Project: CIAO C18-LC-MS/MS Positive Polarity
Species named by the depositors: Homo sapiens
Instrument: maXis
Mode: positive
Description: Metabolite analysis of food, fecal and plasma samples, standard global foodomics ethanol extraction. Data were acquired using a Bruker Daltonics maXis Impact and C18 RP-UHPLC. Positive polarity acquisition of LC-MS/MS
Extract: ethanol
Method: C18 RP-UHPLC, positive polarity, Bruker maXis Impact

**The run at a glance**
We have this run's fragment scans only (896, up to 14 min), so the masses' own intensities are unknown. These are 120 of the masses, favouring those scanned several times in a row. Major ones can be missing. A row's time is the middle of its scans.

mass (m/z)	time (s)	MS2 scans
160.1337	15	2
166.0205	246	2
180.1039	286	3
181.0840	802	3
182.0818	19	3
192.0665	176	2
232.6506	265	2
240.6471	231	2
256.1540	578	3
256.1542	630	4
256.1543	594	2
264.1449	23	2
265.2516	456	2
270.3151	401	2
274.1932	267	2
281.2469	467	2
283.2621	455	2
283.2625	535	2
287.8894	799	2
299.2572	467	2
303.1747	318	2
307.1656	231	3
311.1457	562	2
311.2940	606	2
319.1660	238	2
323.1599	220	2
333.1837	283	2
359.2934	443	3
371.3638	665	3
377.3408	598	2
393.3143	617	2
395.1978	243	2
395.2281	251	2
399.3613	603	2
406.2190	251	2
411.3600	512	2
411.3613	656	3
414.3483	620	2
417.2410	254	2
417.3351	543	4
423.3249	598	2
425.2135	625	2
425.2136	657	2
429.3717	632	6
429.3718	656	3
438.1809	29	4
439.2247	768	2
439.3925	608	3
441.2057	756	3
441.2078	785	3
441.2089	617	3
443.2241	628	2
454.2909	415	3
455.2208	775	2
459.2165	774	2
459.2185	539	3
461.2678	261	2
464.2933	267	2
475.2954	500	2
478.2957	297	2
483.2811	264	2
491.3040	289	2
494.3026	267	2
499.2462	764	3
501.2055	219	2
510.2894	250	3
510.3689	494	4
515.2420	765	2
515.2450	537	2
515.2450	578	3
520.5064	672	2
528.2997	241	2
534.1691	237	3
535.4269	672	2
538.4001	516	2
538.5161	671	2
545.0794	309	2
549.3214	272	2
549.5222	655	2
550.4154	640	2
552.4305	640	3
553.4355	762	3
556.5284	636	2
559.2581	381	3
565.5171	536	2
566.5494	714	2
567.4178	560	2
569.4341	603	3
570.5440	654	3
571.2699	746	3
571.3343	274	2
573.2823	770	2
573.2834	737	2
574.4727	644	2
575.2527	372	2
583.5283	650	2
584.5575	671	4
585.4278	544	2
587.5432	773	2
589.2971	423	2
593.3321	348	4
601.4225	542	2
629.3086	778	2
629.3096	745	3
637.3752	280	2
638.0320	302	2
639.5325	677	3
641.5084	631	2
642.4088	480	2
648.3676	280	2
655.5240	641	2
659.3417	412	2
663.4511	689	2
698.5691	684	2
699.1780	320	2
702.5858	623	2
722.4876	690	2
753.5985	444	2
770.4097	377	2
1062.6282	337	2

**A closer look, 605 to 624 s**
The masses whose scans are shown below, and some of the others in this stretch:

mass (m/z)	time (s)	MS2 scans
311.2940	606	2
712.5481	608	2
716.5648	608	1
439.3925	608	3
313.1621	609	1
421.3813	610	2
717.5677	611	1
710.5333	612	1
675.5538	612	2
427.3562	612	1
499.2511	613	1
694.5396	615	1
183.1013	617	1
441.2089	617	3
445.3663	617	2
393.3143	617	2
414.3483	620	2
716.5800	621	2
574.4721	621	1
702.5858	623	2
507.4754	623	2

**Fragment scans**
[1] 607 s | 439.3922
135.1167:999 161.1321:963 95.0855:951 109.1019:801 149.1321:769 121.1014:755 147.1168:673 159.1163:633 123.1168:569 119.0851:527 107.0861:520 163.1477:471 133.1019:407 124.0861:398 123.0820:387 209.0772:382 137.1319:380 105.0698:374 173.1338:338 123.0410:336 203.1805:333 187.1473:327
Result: Ion formula probably C31H51O+. Confidence 0.71.
Annotated peaks:
m/z 95.0855 C7H11+
m/z 105.0698 C8H9+
m/z 107.0861 C8H11+
m/z 109.1019 C8H13+
m/z 119.0851 C9H11+
m/z 121.1014 C9H13+
m/z 123.1168 C9H15+
m/z 133.1019 C10H13+
m/z 135.1167 C10H15+
m/z 137.1319 C10H17+
m/z 147.1168 C11H15+
m/z 149.1321 C11H17+
m/z 159.1163 C12H15+
m/z 161.1321 C12H17+
m/z 163.1477 C12H19+
m/z 187.1473 C14H19+
m/z 203.1805 C15H23+

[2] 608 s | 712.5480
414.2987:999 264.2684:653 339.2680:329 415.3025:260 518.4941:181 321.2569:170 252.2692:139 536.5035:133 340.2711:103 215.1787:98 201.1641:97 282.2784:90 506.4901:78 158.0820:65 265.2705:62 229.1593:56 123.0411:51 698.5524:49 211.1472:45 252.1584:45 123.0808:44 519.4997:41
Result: [M+H]+ of C44H73NO6; a weak lead is CCCCCC=CCC=CCCCCCCCC(=O)OC1CCC2(C)C(CCC3C2CC(O)C2(C)C(C(C)CCC(=O)NCC(=O)O)CCC32)C1 or something close to it. Confidence 0.63. Class: Steroids and steroid derivatives.
Annotated peaks:
m/z 158.0820 C7H12NO3+
m/z 201.1641 C15H21+
m/z 211.1472 C16H19+
m/z 215.1787 C16H23+
m/z 229.1593 C16H21O+
m/z 252.1584 C14H22NO3+
m/z 252.2692 C17H34N+
m/z 264.2684 C18H34N+
m/z 282.2784 C18H36NO+
m/z 321.2569 C24H33+
m/z 339.2680 C24H35O+
m/z 414.2987 C26H40NO3+
m/z 506.4901 C33H64NO2+
m/z 518.4941 C34H64NO2+
m/z 536.5035 C34H66NO3+

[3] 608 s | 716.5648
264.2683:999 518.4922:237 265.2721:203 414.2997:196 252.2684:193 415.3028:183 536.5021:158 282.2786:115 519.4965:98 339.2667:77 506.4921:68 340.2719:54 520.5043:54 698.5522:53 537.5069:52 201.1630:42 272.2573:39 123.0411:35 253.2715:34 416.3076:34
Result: Ion C40H78NO9+, likely [M+H]+ of C40H77NO9; structure open. Confidence 0.96. Class: Sphingolipids.
Annotated peaks:
m/z 201.1630 C15H21+
m/z 252.2684 C17H34N+
m/z 264.2683 C18H34N+
m/z 282.2786 C18H36NO+
m/z 339.2667 C24H35O+
m/z 415.3028 C23H43O6+
m/z 506.4921 C33H64NO2+
m/z 518.4922 C34H64NO2+
m/z 536.5021 C34H66NO3+
m/z 698.5522 C40H76NO8+ loss of H2O

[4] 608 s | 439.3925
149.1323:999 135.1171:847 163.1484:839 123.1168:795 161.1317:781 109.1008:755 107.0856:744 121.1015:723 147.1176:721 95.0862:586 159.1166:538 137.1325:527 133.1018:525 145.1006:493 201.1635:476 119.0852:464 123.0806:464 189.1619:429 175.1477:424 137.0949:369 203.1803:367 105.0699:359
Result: The ion is C31H51O+. Confidence 1.00. Class: Prenol lipids.
Annotated peaks:
m/z 95.0862 C7H11+
m/z 105.0699 C8H9+
m/z 107.0856 C8H11+
m/z 109.1008 C8H13+
m/z 119.0852 C9H11+
m/z 121.1015 C9H13+
m/z 123.1168 C9H15+
m/z 133.1018 C10H13+
m/z 135.1171 C10H15+
m/z 137.1325 C10H17+
m/z 145.1006 C11H13+
m/z 147.1176 C11H15+
m/z 149.1323 C11H17+
m/z 159.1166 C12H15+
m/z 161.1317 C12H17+
m/z 163.1484 C12H19+
m/z 175.1477 C13H19+
m/z 201.1635 C15H21+
m/z 203.1803 C15H23+

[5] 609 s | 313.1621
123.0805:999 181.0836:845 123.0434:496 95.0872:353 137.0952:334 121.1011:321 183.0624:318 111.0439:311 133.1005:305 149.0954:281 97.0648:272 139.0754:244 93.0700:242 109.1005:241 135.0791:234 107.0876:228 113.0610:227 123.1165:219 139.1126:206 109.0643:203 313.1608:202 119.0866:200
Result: Ion formula probably C14H26NaO6+. This spectrum alone may not be enough to confirm it. Confidence 0.54.
Annotated peaks:
m/z 93.0700 C7H9+
m/z 97.0648 C6H9O+
m/z 109.0643 C7H9O+
m/z 109.1005 C8H13+
m/z 111.0439 C6H7O2+
m/z 121.1011 C9H13+
m/z 123.1165 C9H15+
m/z 133.1005 C10H13+
m/z 135.0791 C7H12NaO+
m/z 137.0952 C9H13O+
m/z 139.0754 C8H11O2+
m/z 139.1126 C9H15O+
m/z 149.0954 C10H13O+
m/z 181.0836 C8H14NaO3+
m/z 183.0624 C7H12NaO4+
m/z 313.1608 C14H26NaO6+ (precursor)

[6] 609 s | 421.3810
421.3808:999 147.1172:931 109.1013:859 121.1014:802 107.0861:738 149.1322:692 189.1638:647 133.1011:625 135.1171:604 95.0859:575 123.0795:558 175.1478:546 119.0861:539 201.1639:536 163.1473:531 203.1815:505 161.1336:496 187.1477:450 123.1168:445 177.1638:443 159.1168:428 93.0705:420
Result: The ion is C31H49+. Confidence 0.91.
Annotated peaks:
m/z 93.0705 C7H9+
m/z 95.0859 C7H11+
m/z 107.0861 C8H11+
m/z 109.1013 C8H13+
m/z 119.0861 C9H11+
m/z 121.1014 C9H13+
m/z 123.1168 C9H15+
m/z 133.1011 C10H13+
m/z 135.1171 C10H15+
m/z 147.1172 C11H15+
m/z 149.1322 C11H17+
m/z 159.1168 C12H15+
m/z 163.1473 C12H19+
m/z 175.1478 C13H19+
m/z 177.1638 C13H21+
m/z 187.1477 C14H19+
m/z 189.1638 C14H21+
m/z 201.1639 C15H21+
m/z 421.3808 C31H49+ (precursor)

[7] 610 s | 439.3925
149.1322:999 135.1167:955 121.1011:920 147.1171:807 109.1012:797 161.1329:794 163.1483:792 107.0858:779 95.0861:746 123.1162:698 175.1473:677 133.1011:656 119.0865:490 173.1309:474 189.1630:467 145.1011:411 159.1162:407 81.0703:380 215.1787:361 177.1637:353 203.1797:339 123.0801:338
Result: The ion is C31H51O+. Confidence 1.00. Class: Prenol lipids.
Annotated peaks:
m/z 81.0703 C6H9+
m/z 95.0861 C7H11+
m/z 107.0858 C8H11+
m/z 109.1012 C8H13+
m/z 119.0865 C9H11+
m/z 121.1011 C9H13+
m/z 123.1162 C9H15+
m/z 133.1011 C10H13+
m/z 135.1167 C10H15+
m/z 145.1011 C11H13+
m/z 147.1171 C11H15+
m/z 149.1322 C11H17+
m/z 159.1162 C12H15+
m/z 161.1329 C12H17+
m/z 163.1483 C12H19+
m/z 175.1473 C13H19+
m/z 177.1637 C13H21+
m/z 189.1630 C14H21+
m/z 203.1797 C15H23+
m/z 215.1787 C16H23+

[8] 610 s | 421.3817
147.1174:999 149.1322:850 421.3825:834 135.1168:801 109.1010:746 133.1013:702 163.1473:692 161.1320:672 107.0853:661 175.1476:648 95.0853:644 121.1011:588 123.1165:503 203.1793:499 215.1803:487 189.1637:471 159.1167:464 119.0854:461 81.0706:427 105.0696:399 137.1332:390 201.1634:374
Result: The ion is C31H49+. Another ion of the same compound would help confirm this. Confidence 0.97.
Annotated peaks:
m/z 81.0706 C6H9+
m/z 95.0853 C7H11+
m/z 105.0696 C8H9+
m/z 107.0853 C8H11+
m/z 109.1010 C8H13+
m/z 119.0854 C9H11+
m/z 121.1011 C9H13+
m/z 123.1165 C9H15+
m/z 133.1013 C10H13+
m/z 135.1168 C10H15+
m/z 137.1332 C10H17+
m/z 147.1174 C11H15+
m/z 149.1322 C11H17+
m/z 159.1167 C12H15+
m/z 161.1320 C12H17+
m/z 163.1473 C12H19+
m/z 175.1476 C13H19+
m/z 189.1637 C14H21+
m/z 201.1634 C15H21+
m/z 203.1793 C15H23+
m/z 215.1803 C16H23+
m/z 421.3825 C31H49+ (precursor)

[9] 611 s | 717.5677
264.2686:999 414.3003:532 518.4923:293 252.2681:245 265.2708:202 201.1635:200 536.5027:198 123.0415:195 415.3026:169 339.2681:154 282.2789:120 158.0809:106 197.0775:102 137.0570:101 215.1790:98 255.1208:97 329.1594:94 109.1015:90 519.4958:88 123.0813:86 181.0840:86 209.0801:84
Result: Likely the lipid HexCer 34:1;O3 (C40H77NO9, [M+H]+). The selected precursor is its M+1 isotope peak. Confidence 0.84.

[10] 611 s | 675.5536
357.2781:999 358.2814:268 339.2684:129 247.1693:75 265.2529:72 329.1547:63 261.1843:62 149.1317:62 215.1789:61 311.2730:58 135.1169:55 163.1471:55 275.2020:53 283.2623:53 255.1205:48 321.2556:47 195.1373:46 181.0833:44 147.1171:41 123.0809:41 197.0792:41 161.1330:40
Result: The ion is C42H75O6+. Confidence 0.90. Class: Steroids and steroid derivatives.
Annotated peaks:
m/z 135.1169 C10H15+
m/z 147.1171 C11H15+
m/z 149.1317 C11H17+
m/z 161.1330 C12H17+
m/z 163.1471 C12H19+
m/z 195.1373 C12H19O2+
m/z 215.1789 C16H23+
m/z 247.1693 C16H23O2+
m/z 261.1843 C17H25O2+
m/z 265.2529 C18H33O+
m/z 275.2020 C18H27O2+
m/z 283.2623 C18H35O2+
m/z 311.2730 C23H35+
m/z 339.2684 C24H35O+
m/z 357.2781 C24H37O2+

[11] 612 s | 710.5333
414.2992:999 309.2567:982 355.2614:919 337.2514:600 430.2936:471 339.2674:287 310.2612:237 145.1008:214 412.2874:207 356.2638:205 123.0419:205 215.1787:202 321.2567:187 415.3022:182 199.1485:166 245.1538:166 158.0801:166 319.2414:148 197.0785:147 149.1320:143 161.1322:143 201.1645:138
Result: Ion C44H72NO6+, likely [M+H]+ of C44H71NO6; structure open. Confidence 0.89. Class: Steroids and steroid derivatives. A better scan would help confirm this.
Annotated peaks:
m/z 145.1008 C11H13+
m/z 149.1320 C11H17+
m/z 161.1322 C12H17+
m/z 199.1485 C15H19+
m/z 201.1645 C15H21+
m/z 215.1787 C16H23+
m/z 245.1538 C16H21O2+
m/z 309.2567 C23H33+
m/z 319.2414 C24H31+
m/z 321.2567 C24H33+
m/z 337.2514 C24H33O+
m/z 339.2674 C24H35O+
m/z 355.2614 C24H35O2+
m/z 414.2992 C26H40NO3+
m/z 430.2936 C26H40NO4+
Candidates for C44H71NO6 [M+H]+, with the chance of each:
CCCCCC=CCC=CCCCCCCCC(=O)OC1CCC2(C)C(CCC3C2CC(=O)C2(C)C(C(C)CCC(=O)NCC(=O)O)CCC32)C1 (in silico), p=0.17
none of these, p=0.83

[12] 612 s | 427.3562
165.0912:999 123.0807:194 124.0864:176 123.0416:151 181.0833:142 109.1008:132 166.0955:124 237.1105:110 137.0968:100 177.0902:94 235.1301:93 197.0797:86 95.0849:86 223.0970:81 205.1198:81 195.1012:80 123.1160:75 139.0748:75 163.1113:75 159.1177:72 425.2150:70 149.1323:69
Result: Ion formula probably C29H47O2+. Confidence 0.84. Class: Prenol lipids.
Annotated peaks:
m/z 95.0849 C7H11+
m/z 109.1008 C8H13+
m/z 123.1160 C9H15+
m/z 137.0968 C9H13O+
m/z 139.0748 C8H11O2+
m/z 149.1323 C11H17+
m/z 159.1177 C12H15+
m/z 163.1113 C11H15O+
m/z 165.0912 C10H13O2+
m/z 177.0902 C11H13O2+
Candidates for C29H46O2 [M+H]+, with the chance of each:
CC(C)=CCCC(C)=CCCC(C)CCCC1(C)CCc2c(C)c(O)c(C)c(C)c2O1, p=0.15
Cc1c(C)c2c(c(C)c1O)CCC(C)(CCCC(C)CC=CC(C)C=CCC(C)C)O2, p=0.06
CC(C)=CCCC(C)CCCC(C)=CCCC1(C)CCc2c(C)c(O)c(C)c(C)c2O1 (in silico), p=0.04
none of these, p=0.75

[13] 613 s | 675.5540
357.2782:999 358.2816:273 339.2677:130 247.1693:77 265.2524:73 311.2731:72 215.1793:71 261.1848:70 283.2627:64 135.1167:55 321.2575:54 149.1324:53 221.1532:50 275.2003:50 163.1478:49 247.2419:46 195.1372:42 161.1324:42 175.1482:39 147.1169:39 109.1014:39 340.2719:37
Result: The ion is C42H75O6+. Confidence 0.90. Class: Steroids and steroid derivatives.
Annotated peaks:
m/z 135.1167 C10H15+
m/z 149.1324 C11H17+
m/z 161.1324 C12H17+
m/z 163.1478 C12H19+
m/z 195.1372 C12H19O2+
m/z 215.1793 C16H23+
m/z 221.1532 C14H21O2+
m/z 247.1693 C16H23O2+
m/z 247.2419 C18H31+
m/z 261.1848 C17H25O2+
m/z 265.2524 C18H33O+
m/z 275.2003 C18H27O2+
m/z 283.2627 C18H35O2+
m/z 311.2731 C23H35+
m/z 321.2575 C24H33+
m/z 339.2677 C24H35O+
m/z 357.2782 C24H37O2+

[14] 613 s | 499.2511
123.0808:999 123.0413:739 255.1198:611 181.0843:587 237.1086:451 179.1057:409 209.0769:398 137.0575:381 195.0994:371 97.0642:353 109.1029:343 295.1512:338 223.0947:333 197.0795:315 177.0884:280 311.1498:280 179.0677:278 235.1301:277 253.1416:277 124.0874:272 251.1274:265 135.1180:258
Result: Ion formula probably C23H40NaO10+. Confidence 0.56.
Annotated peaks:
m/z 97.0642 C6H9O+
m/z 137.0575 C6H10NaO2+
m/z 177.0884 C9H14NaO2+
m/z 179.0677 C8H12NaO3+
m/z 179.1057 C11H15O2+
m/z 181.0843 C8H14NaO3+
m/z 195.0994 C9H16NaO3+
m/z 197.0795 C8H14NaO4+
m/z 223.0947 C10H16NaO4+
m/z 235.1301 C12H20NaO3+
m/z 237.1086 C11H18NaO4+
m/z 251.1274 C14H19O4+
m/z 253.1416 C12H22NaO4+
m/z 255.1198 C11H20NaO5+
m/z 295.1512 C14H24NaO5+
m/z 311.1498 C16H23O6+

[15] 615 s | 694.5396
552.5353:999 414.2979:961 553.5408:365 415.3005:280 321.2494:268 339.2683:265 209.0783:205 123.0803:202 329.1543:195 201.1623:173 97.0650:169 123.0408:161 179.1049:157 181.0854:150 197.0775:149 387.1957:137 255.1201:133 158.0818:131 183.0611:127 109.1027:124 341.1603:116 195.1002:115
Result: By mass alone: 158.0818 C7H12NO3+.

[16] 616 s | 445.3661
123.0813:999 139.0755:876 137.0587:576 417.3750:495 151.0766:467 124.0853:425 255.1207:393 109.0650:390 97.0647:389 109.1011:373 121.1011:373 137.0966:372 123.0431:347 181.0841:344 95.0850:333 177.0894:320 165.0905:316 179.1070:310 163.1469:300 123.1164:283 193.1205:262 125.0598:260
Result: Ion formula probably C29H49O3+. Another ion of the same compound would help confirm this. Confidence 0.75.
Annotated peaks:
m/z 95.0850 C7H11+
m/z 97.0647 C6H9O+
m/z 109.0650 C7H9O+
m/z 109.1011 C8H13+
m/z 121.1011 C9H13+
m/z 123.1164 C9H15+
m/z 125.0598 C7H9O2+
m/z 137.0587 C8H9O2+
m/z 137.0966 C9H13O+
m/z 139.0755 C8H11O2+
m/z 165.0905 C10H13O2+
m/z 179.1070 C11H15O2+
m/z 417.3750 C28H49O2+ loss of CO

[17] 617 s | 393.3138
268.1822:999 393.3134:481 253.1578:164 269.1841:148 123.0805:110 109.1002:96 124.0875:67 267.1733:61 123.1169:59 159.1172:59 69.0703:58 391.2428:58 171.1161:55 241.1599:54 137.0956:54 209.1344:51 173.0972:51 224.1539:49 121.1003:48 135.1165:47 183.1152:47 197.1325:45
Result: Ranked ion formulas (unconfirmed): C28H41O+, score 0.69. If C28H41O+: fragments: 267.1733 C19H23O+, 253.1578 C18H21O+, 241.1599 C17H21O+, 197.1325 C15H17+, 171.1161 C13H15+, 159.1172 C12H15+, 137.0956 C9H13O+, 135.1165 C10H15+, 123.1169 C9H15+, 121.1003 C9H13+, 109.1002 C8H13+, 69.0703 C5H9+.

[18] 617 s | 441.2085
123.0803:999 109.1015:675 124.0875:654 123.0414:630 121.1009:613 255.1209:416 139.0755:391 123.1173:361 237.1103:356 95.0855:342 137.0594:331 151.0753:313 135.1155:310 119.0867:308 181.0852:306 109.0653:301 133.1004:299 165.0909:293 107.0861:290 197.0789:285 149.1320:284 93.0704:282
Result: Ion formula probably C20H34NaO9+. A better scan would help confirm this. Confidence 0.63.
Annotated peaks:
m/z 93.0704 C7H9+
m/z 95.0855 C7H11+
m/z 107.0861 C8H11+
m/z 109.0653 C7H9O+
m/z 109.1015 C8H13+
m/z 121.1009 C9H13+
m/z 123.1173 C9H15+
m/z 133.1004 C10H13+
m/z 137.0594 C8H9O2+
m/z 139.0755 C8H11O2+
m/z 149.1320 C11H17+
m/z 151.0753 C9H11O2+
m/z 165.0909 C10H13O2+
m/z 181.0852 C10H13O3+
m/z 197.0789 C8H14NaO4+
m/z 237.1103 C11H18NaO4+
m/z 255.1209 C11H20NaO5+

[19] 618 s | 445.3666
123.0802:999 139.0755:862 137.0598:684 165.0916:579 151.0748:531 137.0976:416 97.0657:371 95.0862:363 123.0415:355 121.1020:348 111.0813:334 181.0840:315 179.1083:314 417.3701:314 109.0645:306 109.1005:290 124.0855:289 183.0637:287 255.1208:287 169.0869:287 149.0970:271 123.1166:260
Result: Formula only (level 4): ion C29H49O3+; adduct uncertain.
Annotated peaks:
m/z 95.0862 C7H11+
m/z 97.0657 C6H9O+
m/z 109.0645 C7H9O+
m/z 109.1005 C8H13+
m/z 111.0813 C7H11O+
m/z 121.1020 C9H13+
m/z 123.1166 C9H15+
m/z 137.0598 C8H9O2+
m/z 139.0755 C8H11O2+
m/z 149.0970 C10H13O+
m/z 151.0748 C9H11O2+
m/z 165.0916 C10H13O2+
m/z 169.0869 C9H13O3+
m/z 417.3701 C28H49O2+ loss of CO

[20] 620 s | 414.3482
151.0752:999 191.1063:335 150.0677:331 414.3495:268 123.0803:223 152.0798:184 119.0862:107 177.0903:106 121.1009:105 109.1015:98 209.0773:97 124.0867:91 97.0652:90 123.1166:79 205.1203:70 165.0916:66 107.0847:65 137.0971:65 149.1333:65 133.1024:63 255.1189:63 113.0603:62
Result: By mass alone: 149.1333 C11H17+, 137.0971 C9H13O+, 124.0867 C6H10N3+, 123.1166 C9H15+, 121.1009 C9H13+, 119.0862 C9H11+, 113.0603 C6H9O2+, 109.1015 C8H13+, 107.0847 C8H11+, 97.0652 C6H9O+.

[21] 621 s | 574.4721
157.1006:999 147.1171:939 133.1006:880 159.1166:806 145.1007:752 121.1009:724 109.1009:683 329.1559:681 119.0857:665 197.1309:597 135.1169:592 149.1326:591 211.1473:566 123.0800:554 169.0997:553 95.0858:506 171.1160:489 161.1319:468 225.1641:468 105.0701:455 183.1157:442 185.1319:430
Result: By mass alone: 161.1319 C12H17+, 159.1166 C12H15+, 157.1006 C12H13+, 149.1326 C11H17+, 147.1171 C11H15+, 145.1007 C11H13+, 135.1169 C10H15+, 133.1006 C10H13+, 121.1009 C9H13+, 119.0857 C9H11+, 109.1009 C8H13+, 105.0701 C8H9+, 95.0858 C7H11+.

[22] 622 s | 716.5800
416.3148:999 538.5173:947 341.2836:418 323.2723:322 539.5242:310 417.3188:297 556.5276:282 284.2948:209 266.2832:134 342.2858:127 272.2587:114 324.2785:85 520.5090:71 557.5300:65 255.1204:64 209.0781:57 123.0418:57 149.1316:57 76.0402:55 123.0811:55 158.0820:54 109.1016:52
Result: Ion C44H78NO6+, likely [M+H]+ of C44H77NO6; structure open. Confidence 0.80.
Annotated peaks:
m/z 76.0402 C2H6NO2+
m/z 109.1016 C8H13+
m/z 149.1316 C11H17+
m/z 158.0820 C7H12NO3+
m/z 266.2832 C18H36N+
m/z 272.2587 C16H34NO2+
m/z 284.2948 C18H38NO+
m/z 323.2723 C24H35+
m/z 341.2836 C24H37O+
m/z 416.3148 C26H42NO3+
m/z 520.5090 C34H66NO2+
m/z 538.5173 C34H68NO3+
m/z 556.5276 C34H70NO4+
Candidates for C44H77NO6 [M+H]+, with the chance of each:
CCCCCCC(O)CCCCCCCCCCC(=O)OC1CCC2(C)C(CCC3C2CCC2(C)C(C(C)CCC(=O)NCC(=O)O)CCC32)C1 (in silico), p=0.16
CCCCCCC(O)CCCCCCCCCCC(=O)OC1CC2C(CCC3CCCCC32C)C2CCC(C(C)CCC(=O)NCC(=O)O)C12C (in silico), p=0.04
none of these, p=0.80

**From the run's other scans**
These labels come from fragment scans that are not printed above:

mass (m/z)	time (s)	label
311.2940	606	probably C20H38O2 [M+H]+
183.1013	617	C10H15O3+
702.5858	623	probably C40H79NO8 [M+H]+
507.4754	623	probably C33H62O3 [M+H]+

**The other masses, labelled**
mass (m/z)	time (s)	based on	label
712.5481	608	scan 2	tentatively CCCCCC=CCC=CCCCCCCCC(=O)OC1CCC2(C)C(CCC3C2CC(O)C2(C)C(C(C)CCC(=O)NCC(=O)O)CCC32)C1 or an isomer, C44H73NO6 [M+H]+
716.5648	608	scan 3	probably C40H77NO9 [M+H]+
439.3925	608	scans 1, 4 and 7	tentatively C31H51O+
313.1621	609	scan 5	tentatively C14H26NaO6+
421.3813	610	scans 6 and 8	C31H49+
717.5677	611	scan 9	perhaps an isotope peak of C40H78NO9+
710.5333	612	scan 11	probably C44H71NO6 [M+H]+
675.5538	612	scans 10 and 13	C42H75O6+
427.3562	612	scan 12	tentatively C29H47O2+
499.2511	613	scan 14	tentatively C23H40NaO10+
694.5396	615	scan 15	unlabelled
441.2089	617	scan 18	tentatively C20H34NaO9+
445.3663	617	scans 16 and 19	tentatively C29H49O3+
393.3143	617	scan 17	unlabelled
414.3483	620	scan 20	unlabelled
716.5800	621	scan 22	probably C44H77NO6 [M+H]+
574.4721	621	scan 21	unlabelled